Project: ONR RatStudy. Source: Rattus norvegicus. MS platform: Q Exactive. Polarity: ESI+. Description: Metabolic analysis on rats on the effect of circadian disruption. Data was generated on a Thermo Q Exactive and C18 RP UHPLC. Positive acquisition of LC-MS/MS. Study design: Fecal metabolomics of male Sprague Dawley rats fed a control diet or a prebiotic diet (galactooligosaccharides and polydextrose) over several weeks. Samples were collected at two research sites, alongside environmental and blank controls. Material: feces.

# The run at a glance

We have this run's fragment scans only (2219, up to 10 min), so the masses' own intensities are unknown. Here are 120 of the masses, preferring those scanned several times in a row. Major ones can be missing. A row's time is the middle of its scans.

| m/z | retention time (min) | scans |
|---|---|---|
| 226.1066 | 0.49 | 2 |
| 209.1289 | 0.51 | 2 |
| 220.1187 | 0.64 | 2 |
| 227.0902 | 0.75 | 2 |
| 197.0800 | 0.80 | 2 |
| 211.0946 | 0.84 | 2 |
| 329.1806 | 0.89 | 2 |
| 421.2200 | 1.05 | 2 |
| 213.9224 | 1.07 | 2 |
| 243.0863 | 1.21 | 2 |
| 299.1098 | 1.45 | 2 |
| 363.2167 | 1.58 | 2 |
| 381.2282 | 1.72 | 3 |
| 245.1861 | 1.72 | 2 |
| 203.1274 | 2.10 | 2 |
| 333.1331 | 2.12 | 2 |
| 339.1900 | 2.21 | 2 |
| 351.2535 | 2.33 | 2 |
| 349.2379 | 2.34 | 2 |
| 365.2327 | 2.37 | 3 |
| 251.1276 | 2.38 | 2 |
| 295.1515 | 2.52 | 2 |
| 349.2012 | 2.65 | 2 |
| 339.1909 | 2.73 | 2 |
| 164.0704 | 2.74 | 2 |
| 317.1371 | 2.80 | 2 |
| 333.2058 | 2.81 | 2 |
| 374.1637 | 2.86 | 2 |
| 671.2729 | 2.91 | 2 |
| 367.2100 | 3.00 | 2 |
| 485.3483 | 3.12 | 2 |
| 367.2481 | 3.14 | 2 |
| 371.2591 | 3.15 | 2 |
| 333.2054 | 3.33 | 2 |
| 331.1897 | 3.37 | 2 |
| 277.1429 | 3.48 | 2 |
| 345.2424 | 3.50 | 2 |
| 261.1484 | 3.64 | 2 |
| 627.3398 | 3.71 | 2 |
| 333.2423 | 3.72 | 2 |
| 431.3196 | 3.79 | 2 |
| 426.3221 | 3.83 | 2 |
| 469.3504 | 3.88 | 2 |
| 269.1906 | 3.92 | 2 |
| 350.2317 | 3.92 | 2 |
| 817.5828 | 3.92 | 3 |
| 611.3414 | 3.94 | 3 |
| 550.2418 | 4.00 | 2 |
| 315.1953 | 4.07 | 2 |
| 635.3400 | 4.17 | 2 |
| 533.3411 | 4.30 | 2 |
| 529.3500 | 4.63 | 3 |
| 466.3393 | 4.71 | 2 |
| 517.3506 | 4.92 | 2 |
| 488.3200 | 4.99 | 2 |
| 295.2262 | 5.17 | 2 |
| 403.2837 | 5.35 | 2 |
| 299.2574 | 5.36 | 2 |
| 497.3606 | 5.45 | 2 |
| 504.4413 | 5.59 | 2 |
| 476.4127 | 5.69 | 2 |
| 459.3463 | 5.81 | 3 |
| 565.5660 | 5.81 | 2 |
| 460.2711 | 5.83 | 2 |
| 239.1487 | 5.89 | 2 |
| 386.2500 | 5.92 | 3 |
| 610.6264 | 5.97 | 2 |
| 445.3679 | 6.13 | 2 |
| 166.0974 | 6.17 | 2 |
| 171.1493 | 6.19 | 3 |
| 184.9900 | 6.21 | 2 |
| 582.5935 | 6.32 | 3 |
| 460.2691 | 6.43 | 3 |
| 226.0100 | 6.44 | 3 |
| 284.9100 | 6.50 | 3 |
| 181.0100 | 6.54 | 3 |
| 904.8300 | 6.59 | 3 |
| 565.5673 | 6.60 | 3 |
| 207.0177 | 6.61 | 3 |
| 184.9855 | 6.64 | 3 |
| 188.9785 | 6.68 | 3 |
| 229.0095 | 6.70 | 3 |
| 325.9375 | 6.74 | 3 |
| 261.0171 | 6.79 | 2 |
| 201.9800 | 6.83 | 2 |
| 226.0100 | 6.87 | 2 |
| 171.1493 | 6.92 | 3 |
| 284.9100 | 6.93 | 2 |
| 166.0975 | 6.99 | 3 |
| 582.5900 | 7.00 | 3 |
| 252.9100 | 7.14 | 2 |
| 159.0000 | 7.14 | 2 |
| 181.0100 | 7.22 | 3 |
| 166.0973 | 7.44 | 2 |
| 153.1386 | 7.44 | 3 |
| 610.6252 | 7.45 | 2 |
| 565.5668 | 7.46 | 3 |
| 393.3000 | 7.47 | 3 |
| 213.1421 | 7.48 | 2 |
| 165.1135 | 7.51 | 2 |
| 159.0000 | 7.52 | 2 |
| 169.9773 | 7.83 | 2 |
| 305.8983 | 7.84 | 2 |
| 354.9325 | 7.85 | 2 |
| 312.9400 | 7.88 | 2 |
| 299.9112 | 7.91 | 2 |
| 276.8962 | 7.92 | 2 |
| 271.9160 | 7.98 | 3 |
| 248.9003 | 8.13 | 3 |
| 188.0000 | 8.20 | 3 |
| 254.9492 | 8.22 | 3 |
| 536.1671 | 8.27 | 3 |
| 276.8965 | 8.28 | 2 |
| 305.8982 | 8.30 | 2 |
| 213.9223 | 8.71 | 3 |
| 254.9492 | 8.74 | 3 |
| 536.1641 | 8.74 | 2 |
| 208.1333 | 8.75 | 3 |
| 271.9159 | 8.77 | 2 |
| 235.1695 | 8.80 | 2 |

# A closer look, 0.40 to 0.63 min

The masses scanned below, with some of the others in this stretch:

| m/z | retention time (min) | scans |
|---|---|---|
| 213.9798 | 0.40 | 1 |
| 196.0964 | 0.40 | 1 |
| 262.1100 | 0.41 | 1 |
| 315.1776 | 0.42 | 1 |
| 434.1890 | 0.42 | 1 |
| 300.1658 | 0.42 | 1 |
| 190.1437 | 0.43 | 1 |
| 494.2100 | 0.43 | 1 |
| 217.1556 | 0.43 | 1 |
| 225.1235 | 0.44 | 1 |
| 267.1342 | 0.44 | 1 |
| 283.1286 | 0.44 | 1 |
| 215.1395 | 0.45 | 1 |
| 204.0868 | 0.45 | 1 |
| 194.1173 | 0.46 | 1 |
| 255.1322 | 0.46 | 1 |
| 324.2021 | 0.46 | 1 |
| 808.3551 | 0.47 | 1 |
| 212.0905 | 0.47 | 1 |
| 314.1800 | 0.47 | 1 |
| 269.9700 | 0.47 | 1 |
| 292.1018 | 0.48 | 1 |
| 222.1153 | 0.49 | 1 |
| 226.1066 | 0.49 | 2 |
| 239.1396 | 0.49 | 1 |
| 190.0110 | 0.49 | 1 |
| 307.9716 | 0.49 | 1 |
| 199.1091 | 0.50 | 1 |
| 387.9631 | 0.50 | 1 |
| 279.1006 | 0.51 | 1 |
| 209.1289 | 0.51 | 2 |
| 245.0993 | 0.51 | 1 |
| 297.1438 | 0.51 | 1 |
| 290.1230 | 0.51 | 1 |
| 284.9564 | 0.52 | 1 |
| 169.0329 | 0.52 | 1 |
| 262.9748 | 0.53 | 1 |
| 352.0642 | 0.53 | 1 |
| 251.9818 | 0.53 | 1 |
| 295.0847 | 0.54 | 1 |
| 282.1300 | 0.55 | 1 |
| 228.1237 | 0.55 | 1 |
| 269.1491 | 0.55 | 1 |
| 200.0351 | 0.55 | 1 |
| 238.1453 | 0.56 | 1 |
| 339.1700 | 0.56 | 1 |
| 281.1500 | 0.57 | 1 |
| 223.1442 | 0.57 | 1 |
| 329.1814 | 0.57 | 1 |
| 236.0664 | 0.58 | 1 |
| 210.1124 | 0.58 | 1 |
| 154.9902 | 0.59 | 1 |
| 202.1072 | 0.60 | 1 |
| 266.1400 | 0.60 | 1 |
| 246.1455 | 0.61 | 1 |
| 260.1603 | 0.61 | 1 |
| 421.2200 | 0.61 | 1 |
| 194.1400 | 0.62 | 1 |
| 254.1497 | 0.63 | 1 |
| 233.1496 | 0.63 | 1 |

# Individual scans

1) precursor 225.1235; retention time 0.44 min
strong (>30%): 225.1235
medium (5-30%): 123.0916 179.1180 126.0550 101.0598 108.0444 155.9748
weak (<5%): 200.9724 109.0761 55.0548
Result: C11H17N2O3+; most likely C11H16N2O3 as [M+H]+. No structure assigned.
Peak assignments: 225.1235 C11H17N2O3+ precursor; 179.1180 C10H15N2O+ loss of CH2O2; 126.0550 C6H8NO2+ loss of C5H9NO; 123.0916 C7H11N2+; 109.0761 C6H9N2+; 108.0444 C6H6NO+; 101.0598 C5H9O2+; 55.0548 C4H7+

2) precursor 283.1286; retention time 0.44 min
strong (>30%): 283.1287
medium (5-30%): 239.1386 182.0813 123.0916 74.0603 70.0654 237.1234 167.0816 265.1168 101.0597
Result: [M+H]+ of C13H18N2O5; probably Thr-Tyr, CC(O)C(N)C(=O)NC(Cc1ccc(O)cc1)C(=O)O or a near isomer. Class: Carboxylic acids and derivatives.
Peak assignments: 283.1287 C13H19N2O5+ precursor; 265.1168 C13H17N2O4+ loss of H2O; 239.1386 C12H19N2O3+ loss of CO2; 237.1234 C12H17N2O3+ loss of CH2O2; 182.0813 C9H12NO3+; 167.0816 C8H11N2O2+; 123.0916 C7H11N2+; 101.0597 C5H9O2+; 74.0603 C3H8NO+; 70.0654 C4H8N+

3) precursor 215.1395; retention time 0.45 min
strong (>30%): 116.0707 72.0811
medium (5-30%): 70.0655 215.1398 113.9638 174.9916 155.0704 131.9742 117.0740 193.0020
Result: [M+H]+ of C10H18N2O3; probably Valylproline, CC(C)C(N)C(=O)N1CCCC1C(=O)O or a near isomer. Class: Carboxylic acids and derivatives.
Peak assignments: 215.1398 C10H19N2O3+ precursor; 155.0704 C8H11O3+ loss of C2H8N2; 116.0707 C5H10NO2+ loss of C5H9NO; 72.0811 C4H10N+; 70.0655 C4H8N+

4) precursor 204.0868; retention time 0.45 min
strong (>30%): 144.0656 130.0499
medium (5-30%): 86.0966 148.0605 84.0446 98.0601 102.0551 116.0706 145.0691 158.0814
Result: [M+H]+ of C8H13NO5; a weak lead is 2-(propanoylamino)pentanedioic acid, CCC(=O)NC(CCC(=O)O)C(=O)O or something close to it. Class: Carboxylic acids and derivatives.
Peak assignments: 158.0814 C7H12NO3+ loss of CH2O2; 148.0605 C5H10NO4+ loss of C3H4O; 144.0656 C6H10NO3+ loss of C2H4O2; 130.0499 C5H8NO3+ loss of C3H6O2; 116.0706 C5H10NO2+ loss of C3H4O3; 102.0551 C4H8NO2+; 98.0601 C5H8NO+; 86.0966 C5H12N+; 84.0446 C4H6NO+
Structure candidates for C8H13NO5 [M+H]+, most likely first: 40% 2-(propanoylamino)pentanedioic acid, CCC(=O)NC(CCC(=O)O)C(=O)O; 60% none of these

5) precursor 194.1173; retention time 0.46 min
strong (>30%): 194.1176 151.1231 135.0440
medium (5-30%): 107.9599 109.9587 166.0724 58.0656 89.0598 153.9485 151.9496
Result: C11H16NO2+; most likely C11H15NO2 as [M+H]+. No structure assigned.

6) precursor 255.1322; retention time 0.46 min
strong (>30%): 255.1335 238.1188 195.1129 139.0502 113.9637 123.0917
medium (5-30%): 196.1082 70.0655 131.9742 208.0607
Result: Tentative composition C10H20N2NaO4+. This spectrum alone may not be enough to confirm it.
Peak assignments: 255.1335 C10H20N2NaO4+ precursor; 195.1129 C10H15N2O2+; 139.0502 C6H7N2O2+; 123.0917 C7H11N2+; 70.0655 C4H8N+

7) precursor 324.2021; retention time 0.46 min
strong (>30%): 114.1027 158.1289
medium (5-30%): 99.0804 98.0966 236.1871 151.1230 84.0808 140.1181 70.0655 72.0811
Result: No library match. Candidate ion formulas, none certain: C15H26N5O3+, score 0.16. Small ions: 151.1230 C9H15N2+, 98.0966 C6H12N+, 84.0808 C5H10N+, 72.0811 C4H10N+, 70.0655 C4H8N+.

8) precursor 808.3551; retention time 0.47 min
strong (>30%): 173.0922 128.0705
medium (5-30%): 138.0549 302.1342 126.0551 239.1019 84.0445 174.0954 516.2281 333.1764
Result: [M+H]+ of C32H53N7O17; a weak lead is CC(=O)NC1C(O)OC(CO)C(O)C1OC(C)C(=O)NC(C)C(=O)NC(CCC(=O)NC(CCCC(N)C(=O)O)C(=O)NC(C)C(=O)NC(C)C(=O)O)C(=O)O or something close to it.
Peak assignments: 333.1764 C13H25N4O6+; 239.1019 C11H15N2O4+; 173.0922 C7H13N2O3+; 138.0549 C7H8NO2+; 128.0705 C6H10NO2+; 126.0551 C6H8NO2+; 84.0445 C4H6NO+
Structure candidates for C32H53N7O17 [M+H]+, most likely first: 38% CC(=O)NC1C(O)OC(CO)C(O)C1OC(C)C(=O)NC(C)C(=O)NC(CCC(=O)NC(CCCC(N)C(=O)O)C(=O)NC(C)C(=O)NC(C)C(=O)O)C(=O)O; 3% CC(=O)NC1C(O)OC(CO)C(O)C1OC(C)C(=O)NC(C)C(=O)NC(C)C(=O)NC(CCC(=O)NC(CCCC(N)C(=O)O)C(=O)NC(C)C(=O)O)C(=O)O (in silico); 59% none of these

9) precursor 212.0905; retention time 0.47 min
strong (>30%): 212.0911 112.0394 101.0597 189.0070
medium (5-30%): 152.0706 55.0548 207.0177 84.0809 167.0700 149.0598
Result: Tentative composition C10H14NO4+.
Peak assignments: 212.0911 C10H14NO4+ precursor; 167.0700 C9H11O3+ loss of CH3NO; 152.0706 C8H10NO2+ loss of C2H4O2; 149.0598 C9H9O2+ loss of CH5NO2; 112.0394 C5H6NO2+; 101.0597 C5H9O2+; 84.0809 C5H10N+; 55.0548 C4H7+

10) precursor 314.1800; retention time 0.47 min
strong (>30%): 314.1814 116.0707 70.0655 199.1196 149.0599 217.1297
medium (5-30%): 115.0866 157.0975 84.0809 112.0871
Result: C13H24N5O4+; most likely C13H23N5O4 as [M+H]+. No structure assigned. Class: Polypeptides.
Peak assignments: 314.1814 C13H24N5O4+ precursor; 217.1297 C8H17N4O3+ loss of C5H7NO; 199.1196 C8H15N4O2+; 157.0975 C7H13N2O2+; 149.0599 C9H9O2+; 116.0707 C5H10NO2+; 115.0866 C5H11N2O+; 112.0871 C5H10N3+; 84.0809 C5H10N+; 70.0655 C4H8N+
Structure candidates for C13H23N5O4 [M+H]+, most likely first: 15% CC(=O)NC(CCCNC(=N)N)C(=O)N1CCCC1C(=O)O (in silico); 85% none of these

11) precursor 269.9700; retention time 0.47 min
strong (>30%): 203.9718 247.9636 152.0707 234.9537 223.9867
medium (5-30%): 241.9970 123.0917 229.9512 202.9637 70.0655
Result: Likely metal adduct ion.

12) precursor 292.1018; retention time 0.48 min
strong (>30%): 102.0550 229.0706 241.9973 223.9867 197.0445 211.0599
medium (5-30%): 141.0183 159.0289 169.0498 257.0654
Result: Tentative composition C11H18NO8+. This spectrum alone may not be enough to confirm it.
Peak assignments: 257.0654 C11H13O7+ loss of H2O + NH3; 229.0706 C10H13O6+ loss of CH5NO2; 211.0599 C10H11O5+; 197.0445 C9H9O5+; 169.0498 C8H9O4+; 159.0289 C6H7O5+; 141.0183 C6H5O4+; 102.0550 C4H8NO2+
Structure candidates, most likely first: 26% 5-N-Acetyl-2-deoxy-2,3-didehydro-neuraminic acid, CC(=O)NC1C(O)C=C(C(=O)O)OC1C(O)C(O)CO as [M+H]+; 5% N-acetylneuraminate, CC(=O)NC1C(O)CC(O)(C(=O)O)OC1C(O)C(O)CO as [M+H-H2O]+; 69% none of these

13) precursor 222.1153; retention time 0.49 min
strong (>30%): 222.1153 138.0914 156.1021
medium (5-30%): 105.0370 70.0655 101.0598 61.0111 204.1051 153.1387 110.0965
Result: C9H20NO3S+; most likely C9H19NO3S as [M+H]+. No structure assigned.
Peak assignments: 222.1153 C9H20NO3S+ precursor; 204.1051 C9H18NO2S+ loss of H2O; 156.1021 C8H14NO2+; 138.0914 C8H12NO+; 110.0965 C7H12N+; 105.0370 C4H9OS+; 101.0598 C5H9O2+; 70.0655 C4H8N+; 61.0111 C2H5S+

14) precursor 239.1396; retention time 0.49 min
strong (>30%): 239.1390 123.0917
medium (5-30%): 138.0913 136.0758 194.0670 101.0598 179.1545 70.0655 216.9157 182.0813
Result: Tentative composition C12H19N2O3+.
Peak assignments: 239.1390 C12H19N2O3+ precursor; 182.0813 C9H12NO3+ loss of C3H7N; 138.0913 C8H12NO+; 136.0758 C8H10NO+; 123.0917 C7H11N2+; 101.0598 C5H9O2+; 70.0655 C4H8N+

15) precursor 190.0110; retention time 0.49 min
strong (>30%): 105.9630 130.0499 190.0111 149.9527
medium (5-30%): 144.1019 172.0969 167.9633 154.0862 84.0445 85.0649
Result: The ion is C7H5NNaO4+. This ion alone may not settle the call. Some main peaks are unassigned, so the spectrum may be mixed.

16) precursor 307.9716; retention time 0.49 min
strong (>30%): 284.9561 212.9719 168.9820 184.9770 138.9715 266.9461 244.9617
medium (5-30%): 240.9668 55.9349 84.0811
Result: Likely inorganic or metal-containing ion.

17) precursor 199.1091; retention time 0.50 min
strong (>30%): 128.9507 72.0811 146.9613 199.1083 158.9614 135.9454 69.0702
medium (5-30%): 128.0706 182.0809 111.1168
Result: The ion is C9H15N2O3+. A better scan would help confirm this. Some main peaks are unassigned, so the spectrum may be mixed.

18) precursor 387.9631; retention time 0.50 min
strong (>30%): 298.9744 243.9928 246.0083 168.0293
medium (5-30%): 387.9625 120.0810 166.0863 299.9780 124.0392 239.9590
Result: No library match. Formula: undetermined. Small ions: 120.0810 C8H10N+. Possible markers: 120.0810 (phenylalanine immonium).

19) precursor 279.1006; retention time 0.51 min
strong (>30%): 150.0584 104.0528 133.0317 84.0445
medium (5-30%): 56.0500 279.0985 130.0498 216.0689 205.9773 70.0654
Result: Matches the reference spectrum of gamma-Glutamylmethionine. Formula C10H18N2O5S, ion [M+H]+, structure CSCCC(NC(=O)CCC(N)C(=O)O)C(=O)O. Compound class: Organic acids and derivatives / Carboxylic acids and derivatives.
Peak assignments: 279.0985 C10H19N2O5S+ precursor; 216.0689 C9H14NO3S+ loss of CH5NO2; 150.0584 C5H12NO2S+ (piece *NC(CCSC)C(=O)O); 133.0317 C5H9O2S+ (piece *C(CCSC)C(=O)O); 130.0498 C5H8NO3+ (piece *C(=O)CCC(N)C(=O)O); 104.0528 C4H10NS+; 84.0445 C4H6NO+; 56.0500 C3H6N+

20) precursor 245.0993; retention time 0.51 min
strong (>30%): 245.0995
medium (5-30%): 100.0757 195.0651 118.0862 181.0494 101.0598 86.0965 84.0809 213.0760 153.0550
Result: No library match. Formula: undetermined. Small ions: 86.0965 C5H12N+, 84.0809 C5H10N+. Possible markers: 86.0965 (leucine or isoleucine immonium), 84.0809 (lysine or pipecolate immonium).

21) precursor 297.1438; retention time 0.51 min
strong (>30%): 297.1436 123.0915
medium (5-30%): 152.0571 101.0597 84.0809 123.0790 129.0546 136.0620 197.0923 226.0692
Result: Tentative composition C14H21N2O5+. This spectrum alone may not be enough to confirm it.
Peak assignments: 297.1436 C14H21N2O5+ precursor; 197.0923 C9H13N2O3+; 152.0571 C7H8N2O2+•; 129.0546 C6H9O3+; 123.0915 C7H11N2+; 101.0597 C5H9O2+; 84.0809 C5H10N+
Structure candidates for C14H20N2O5 [M+H]+, most likely first: 7% CC(=O)NC(CCCCn1cc(O)c(=O)cc1C)C(=O)O (in silico); 3% CC(=O)NC(CCCCn1ccc(=O)c(O)c1C)C(=O)O (in silico); 90% none of these

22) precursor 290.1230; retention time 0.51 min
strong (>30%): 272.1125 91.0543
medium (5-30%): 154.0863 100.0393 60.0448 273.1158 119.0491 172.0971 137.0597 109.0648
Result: C12H20NO7+; most likely C12H19NO7 as [M+H]+. No structure assigned.
Peak assignments: 272.1125 C12H18NO6+ loss of H2O; 172.0971 C8H14NO3+; 154.0863 C8H12NO2+; 137.0597 C8H9O2+; 119.0491 C8H7O+; 109.0648 C7H9O+; 100.0393 C4H6NO2+; 91.0543 C7H7+; 60.0448 C2H6NO+

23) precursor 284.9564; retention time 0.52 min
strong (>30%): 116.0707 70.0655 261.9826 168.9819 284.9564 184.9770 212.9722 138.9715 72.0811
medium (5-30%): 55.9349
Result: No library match. Formula: undetermined. Small ions: 72.0811 C4H10N+, 70.0655 C4H8N+. Possible markers: 70.0655 (proline immonium).

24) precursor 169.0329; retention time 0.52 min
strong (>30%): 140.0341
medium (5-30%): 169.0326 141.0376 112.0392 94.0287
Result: [M+H]+ of C7H5NO4; a weak lead is 2,6-Pyridinedicarboxylic acid, O=C(O)c1cccc(C(=O)O)n1 or something close to it. Class: Pyridines and derivatives. What was isolated is the M+1 isotope of that ion.

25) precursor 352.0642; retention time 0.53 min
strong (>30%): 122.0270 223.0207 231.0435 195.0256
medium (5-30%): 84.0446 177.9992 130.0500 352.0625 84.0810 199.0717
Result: The ion is C11H18N3O6S2+. Class: Carboxylic acids and derivatives.
Peak assignments: 352.0625 C11H18N3O6S2+ precursor; 231.0435 C8H11N2O4S+; 223.0207 C6H11N2O3S2+; 199.0717 C8H11N2O4+; 195.0256 C5H11N2O2S2+; 177.9992 C5H8NO2S2+; 130.0500 C5H8NO3+; 122.0270 C3H8NO2S+; 84.0810 C5H10N+; 84.0446 C4H6NO+
Structure candidates, most likely first: 19% NC(CCC(=O)NC(CSSCC(N)C(=O)O)C(=O)O)C(=O)O as [M+H-H2O]+; 8% NC(CCC(=O)NC1CSSCC(C(=O)O)NC1=O)C(=O)O as [M+H]+; 73% none of these

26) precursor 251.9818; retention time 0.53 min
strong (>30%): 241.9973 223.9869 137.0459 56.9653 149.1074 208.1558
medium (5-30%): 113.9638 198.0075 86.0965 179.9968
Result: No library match. Formula: undetermined. Neutral losses: CO to 223.9869.

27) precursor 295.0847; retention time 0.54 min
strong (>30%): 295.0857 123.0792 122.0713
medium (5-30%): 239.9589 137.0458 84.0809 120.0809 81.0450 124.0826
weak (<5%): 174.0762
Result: C12H15N4O3S+; most likely C12H14N4O3S as [M+H]+. No structure assigned.
Peak assignments: 295.0857 C12H15N4O3S+ precursor; 137.0458 C5H5N4O+; 123.0792 C6H9N3+•; 122.0713 C6H8N3+; 120.0809 C8H10N+; 84.0809 C5H10N+; 81.0450 C4H5N2+
Structure candidates for C12H14N4O3S [M+H]+, most likely first: 13% Cc1ncc(Cn2c(C)c(CC(=O)O)sc2=O)c(N)n1 (in silico); 87% none of these

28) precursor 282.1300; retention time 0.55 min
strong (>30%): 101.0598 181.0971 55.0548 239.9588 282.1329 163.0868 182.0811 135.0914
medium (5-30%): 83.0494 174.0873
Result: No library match. Formula: undetermined. Small ions: 55.0548 C4H7+.

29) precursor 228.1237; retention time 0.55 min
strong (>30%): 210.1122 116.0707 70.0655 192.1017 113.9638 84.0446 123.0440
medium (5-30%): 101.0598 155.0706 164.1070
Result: Tentative composition C11H18NO4+.
Peak assignments: 210.1122 C11H16NO3+ loss of H2O; 192.1017 C11H14NO2+ loss of 2 H2O; 164.1070 C10H14NO+ loss of CH2O2 + H2O; 155.0706 C8H11O3+ loss of C3H7NO; 123.0440 C7H7O2+; 116.0707 C5H10NO2+; 101.0598 C5H9O2+; 84.0446 C4H6NO+; 70.0655 C4H8N+

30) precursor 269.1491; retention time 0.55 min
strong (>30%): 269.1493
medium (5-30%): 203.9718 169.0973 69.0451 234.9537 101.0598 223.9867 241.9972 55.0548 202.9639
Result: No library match. Formula: undetermined. Small ions: 69.0451 C3H5N2+, 55.0548 C4H7+.

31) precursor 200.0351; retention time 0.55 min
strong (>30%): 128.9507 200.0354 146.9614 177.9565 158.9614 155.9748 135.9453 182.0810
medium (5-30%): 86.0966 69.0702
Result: Likely iron adduct ion: FeC5H12N4O+.

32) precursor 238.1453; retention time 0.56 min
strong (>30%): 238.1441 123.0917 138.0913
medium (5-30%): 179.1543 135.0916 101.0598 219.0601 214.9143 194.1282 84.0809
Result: Tentative composition C13H20NO3+. This spectrum alone may not be enough to confirm it.

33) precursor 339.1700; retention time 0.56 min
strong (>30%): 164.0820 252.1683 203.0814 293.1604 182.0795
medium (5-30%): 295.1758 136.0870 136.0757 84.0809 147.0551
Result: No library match. Formula: undetermined. Small ions: 84.0809 C5H10N+.

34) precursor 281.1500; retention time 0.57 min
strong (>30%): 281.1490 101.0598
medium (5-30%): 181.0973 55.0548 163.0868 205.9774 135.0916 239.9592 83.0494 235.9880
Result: Tentative composition C14H21N2O4+. A better scan would help confirm this.
Peak assignments: 281.1490 C14H21N2O4+ precursor; 181.0973 C9H13N2O2+; 163.0868 C9H11N2O+; 135.0916 C8H11N2+; 101.0598 C5H9O2+; 83.0494 C5H7O+; 55.0548 C4H7+
Structure candidates for C14H20N2O4 [M+H]+, most likely first: 9% Val-Tyr, CC(C)C(N)C(=O)NC(Cc1ccc(O)cc1)C(=O)O; 4% CCCC(N)C(=O)NC(Cc1ccc(O)cc1)C(=O)O; 87% none of these

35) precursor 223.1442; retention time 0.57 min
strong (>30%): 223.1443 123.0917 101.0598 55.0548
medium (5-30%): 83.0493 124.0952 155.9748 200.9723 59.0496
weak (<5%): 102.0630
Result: The ion is C12H19N2O2+.
Peak assignments: 223.1443 C12H19N2O2+ precursor; 123.0917 C7H11N2+; 101.0598 C5H9O2+; 83.0493 C5H7O+; 59.0496 C3H7O+; 55.0548 C4H7+

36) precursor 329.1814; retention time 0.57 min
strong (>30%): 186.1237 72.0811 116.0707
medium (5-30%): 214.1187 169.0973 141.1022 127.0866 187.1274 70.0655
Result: [M+H]+ of C14H24N4O5; a weak lead is Asn-Val-Pro, CC(C)C(NC(=O)C(N)CC(N)=O)C(=O)N1CCCC1C(=O)O or something close to it. Class: Carboxylic acids and derivatives.
Peak assignments: 214.1187 C9H16N3O3+; 186.1237 C8H16N3O2+; 169.0973 C8H13N2O2+; 141.1022 C7H13N2O+; 127.0866 C6H11N2O+; 116.0707 C5H10NO2+; 72.0811 C4H10N+; 70.0655 C4H8N+

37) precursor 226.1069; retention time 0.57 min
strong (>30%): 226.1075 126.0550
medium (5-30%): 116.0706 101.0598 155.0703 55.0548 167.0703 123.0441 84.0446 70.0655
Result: C11H16NO4+; most likely C11H15NO4 as [M+H]+. No structure assigned.
Peak assignments: 226.1075 C11H16NO4+ precursor; 167.0703 C9H11O3+ loss of C2H5NO; 155.0703 C8H11O3+ loss of C3H5NO; 126.0550 C6H8NO2+; 123.0441 C7H7O2+; 116.0706 C5H10NO2+; 101.0598 C5H9O2+; 84.0446 C4H6NO+; 70.0655 C4H8N+; 55.0548 C4H7+

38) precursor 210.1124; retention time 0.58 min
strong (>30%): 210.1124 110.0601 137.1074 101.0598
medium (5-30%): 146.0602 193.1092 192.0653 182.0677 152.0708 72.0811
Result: C11H16NO3+; most likely C11H15NO3 as [M+H]+. No structure assigned.
Peak assignments: 210.1124 C11H16NO3+ precursor; 193.1092 C11H15NO2+•; 152.0708 C8H10NO2+ loss of C3H6O; 146.0602 C9H8NO+; 110.0601 C6H8NO+; 101.0598 C5H9O2+; 72.0811 C4H10N+

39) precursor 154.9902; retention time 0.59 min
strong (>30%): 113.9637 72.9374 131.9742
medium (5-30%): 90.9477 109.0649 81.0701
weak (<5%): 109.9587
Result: Likely inorganic or metal-containing ion.

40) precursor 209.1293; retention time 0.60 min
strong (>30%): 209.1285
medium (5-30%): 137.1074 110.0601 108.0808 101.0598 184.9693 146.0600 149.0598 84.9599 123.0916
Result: Tentative composition C11H17N2O2+.
Peak assignments: 209.1285 C11H17N2O2+ precursor; 149.0598 C9H9O2+ loss of C2H8N2; 146.0600 C9H8NO+; 137.1074 C8H13N2+ loss of C3H4O2; 123.0916 C7H11N2+ loss of C4H6O2; 110.0601 C6H8NO+ loss of C5H9NO; 108.0808 C7H10N+; 101.0598 C5H9O2+

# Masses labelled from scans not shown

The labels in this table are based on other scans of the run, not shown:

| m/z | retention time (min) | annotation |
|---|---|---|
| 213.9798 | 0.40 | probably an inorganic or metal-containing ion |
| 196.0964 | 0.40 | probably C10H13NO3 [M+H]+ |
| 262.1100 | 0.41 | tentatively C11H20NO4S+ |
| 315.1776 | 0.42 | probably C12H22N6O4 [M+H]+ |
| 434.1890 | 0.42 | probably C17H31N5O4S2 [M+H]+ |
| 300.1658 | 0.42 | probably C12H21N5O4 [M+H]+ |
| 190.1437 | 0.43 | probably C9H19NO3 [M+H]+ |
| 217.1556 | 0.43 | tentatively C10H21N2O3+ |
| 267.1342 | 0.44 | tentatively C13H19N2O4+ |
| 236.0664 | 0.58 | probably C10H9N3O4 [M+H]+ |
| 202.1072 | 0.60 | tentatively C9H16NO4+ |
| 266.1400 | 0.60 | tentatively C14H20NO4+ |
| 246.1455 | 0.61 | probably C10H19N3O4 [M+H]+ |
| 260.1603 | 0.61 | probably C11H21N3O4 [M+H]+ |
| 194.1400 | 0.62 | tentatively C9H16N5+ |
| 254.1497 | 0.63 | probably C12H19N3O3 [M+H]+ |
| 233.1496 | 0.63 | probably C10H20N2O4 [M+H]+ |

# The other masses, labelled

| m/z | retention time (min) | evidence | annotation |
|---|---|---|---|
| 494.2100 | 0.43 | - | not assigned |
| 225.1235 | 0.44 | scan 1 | probably C11H16N2O3 [M+H]+ |
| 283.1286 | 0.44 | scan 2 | likely Thr-Tyr or an isomer, C13H18N2O5 [M+H]+ |
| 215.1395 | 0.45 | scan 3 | likely Valylproline or an isomer, C10H18N2O3 [M+H]+ |
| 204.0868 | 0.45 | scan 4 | tentatively 2-(propanoylamino)pentanedioic acid or an isomer, C8H13NO5 [M+H]+ |
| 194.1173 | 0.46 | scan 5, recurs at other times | probably C11H15NO2 [M+H]+ (perhaps background, or a peak's tail) |
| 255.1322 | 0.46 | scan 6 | tentatively C10H20N2NaO4+ |
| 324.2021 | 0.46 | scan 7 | not assigned |
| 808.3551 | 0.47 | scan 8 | tentatively CC(=O)NC1C(O)OC(CO)C(O)C1OC(C)C(=O)NC(C)C(=O)NC(CCC(=O)NC(CCCC(N)C(=O)O)C(=O)NC(C)C(=O)NC(C)C(=O)O)C(=O)O or an isomer, C32H53N7O17 [M+H]+ |
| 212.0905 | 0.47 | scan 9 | tentatively C10H14NO4+ |
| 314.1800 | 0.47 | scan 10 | probably C13H23N5O4 [M+H]+ |
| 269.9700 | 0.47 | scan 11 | probably a metal adduct ion |
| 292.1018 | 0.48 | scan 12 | tentatively C11H18NO8+ |
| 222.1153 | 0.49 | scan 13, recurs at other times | probably C9H19NO3S [M+H]+ (perhaps background, or a peak's tail) |
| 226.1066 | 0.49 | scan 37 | probably C11H15NO4 [M+H]+ |
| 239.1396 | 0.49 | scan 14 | tentatively C12H19N2O3+ |
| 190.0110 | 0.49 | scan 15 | probably C7H5NNaO4+ (the spectrum may be mixed) |
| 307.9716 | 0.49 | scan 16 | probably an inorganic or metal-containing ion |
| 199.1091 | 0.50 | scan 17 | probably C9H15N2O3+ (the spectrum may be mixed) |
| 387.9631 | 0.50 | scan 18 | not assigned |
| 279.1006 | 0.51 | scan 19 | putatively gamma-Glutamylmethionine, C10H18N2O5S [M+H]+ |
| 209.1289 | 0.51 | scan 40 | tentatively C11H17N2O2+ |
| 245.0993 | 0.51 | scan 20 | not assigned |
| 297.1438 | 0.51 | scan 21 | tentatively C14H21N2O5+ |
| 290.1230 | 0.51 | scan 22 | probably C12H19NO7 [M+H]+ |
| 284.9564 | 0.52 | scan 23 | not assigned |
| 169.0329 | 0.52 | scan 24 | perhaps an isotope peak of C7H6NO4+ |
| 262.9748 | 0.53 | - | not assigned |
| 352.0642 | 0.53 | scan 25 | C11H18N3O6S2+ |
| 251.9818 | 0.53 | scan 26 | not assigned |
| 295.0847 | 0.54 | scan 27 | probably C12H14N4O3S [M+H]+ |
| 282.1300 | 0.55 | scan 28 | not assigned |
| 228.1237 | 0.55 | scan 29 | tentatively C11H18NO4+ |
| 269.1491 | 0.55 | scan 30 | not assigned |
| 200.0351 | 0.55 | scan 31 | probably an iron adduct ion |
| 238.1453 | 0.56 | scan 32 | tentatively C13H20NO3+ |
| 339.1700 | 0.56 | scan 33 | not assigned |
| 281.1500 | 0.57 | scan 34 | tentatively C14H21N2O4+ |
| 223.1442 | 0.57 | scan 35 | C12H19N2O2+ |
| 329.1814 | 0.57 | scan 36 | tentatively Asn-Val-Pro or an isomer, C14H24N4O5 [M+H]+ |
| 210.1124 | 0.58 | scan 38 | probably C11H15NO3 [M+H]+ |
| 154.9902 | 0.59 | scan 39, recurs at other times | probably an inorganic or metal-containing ion (perhaps background, or a peak's tail) |
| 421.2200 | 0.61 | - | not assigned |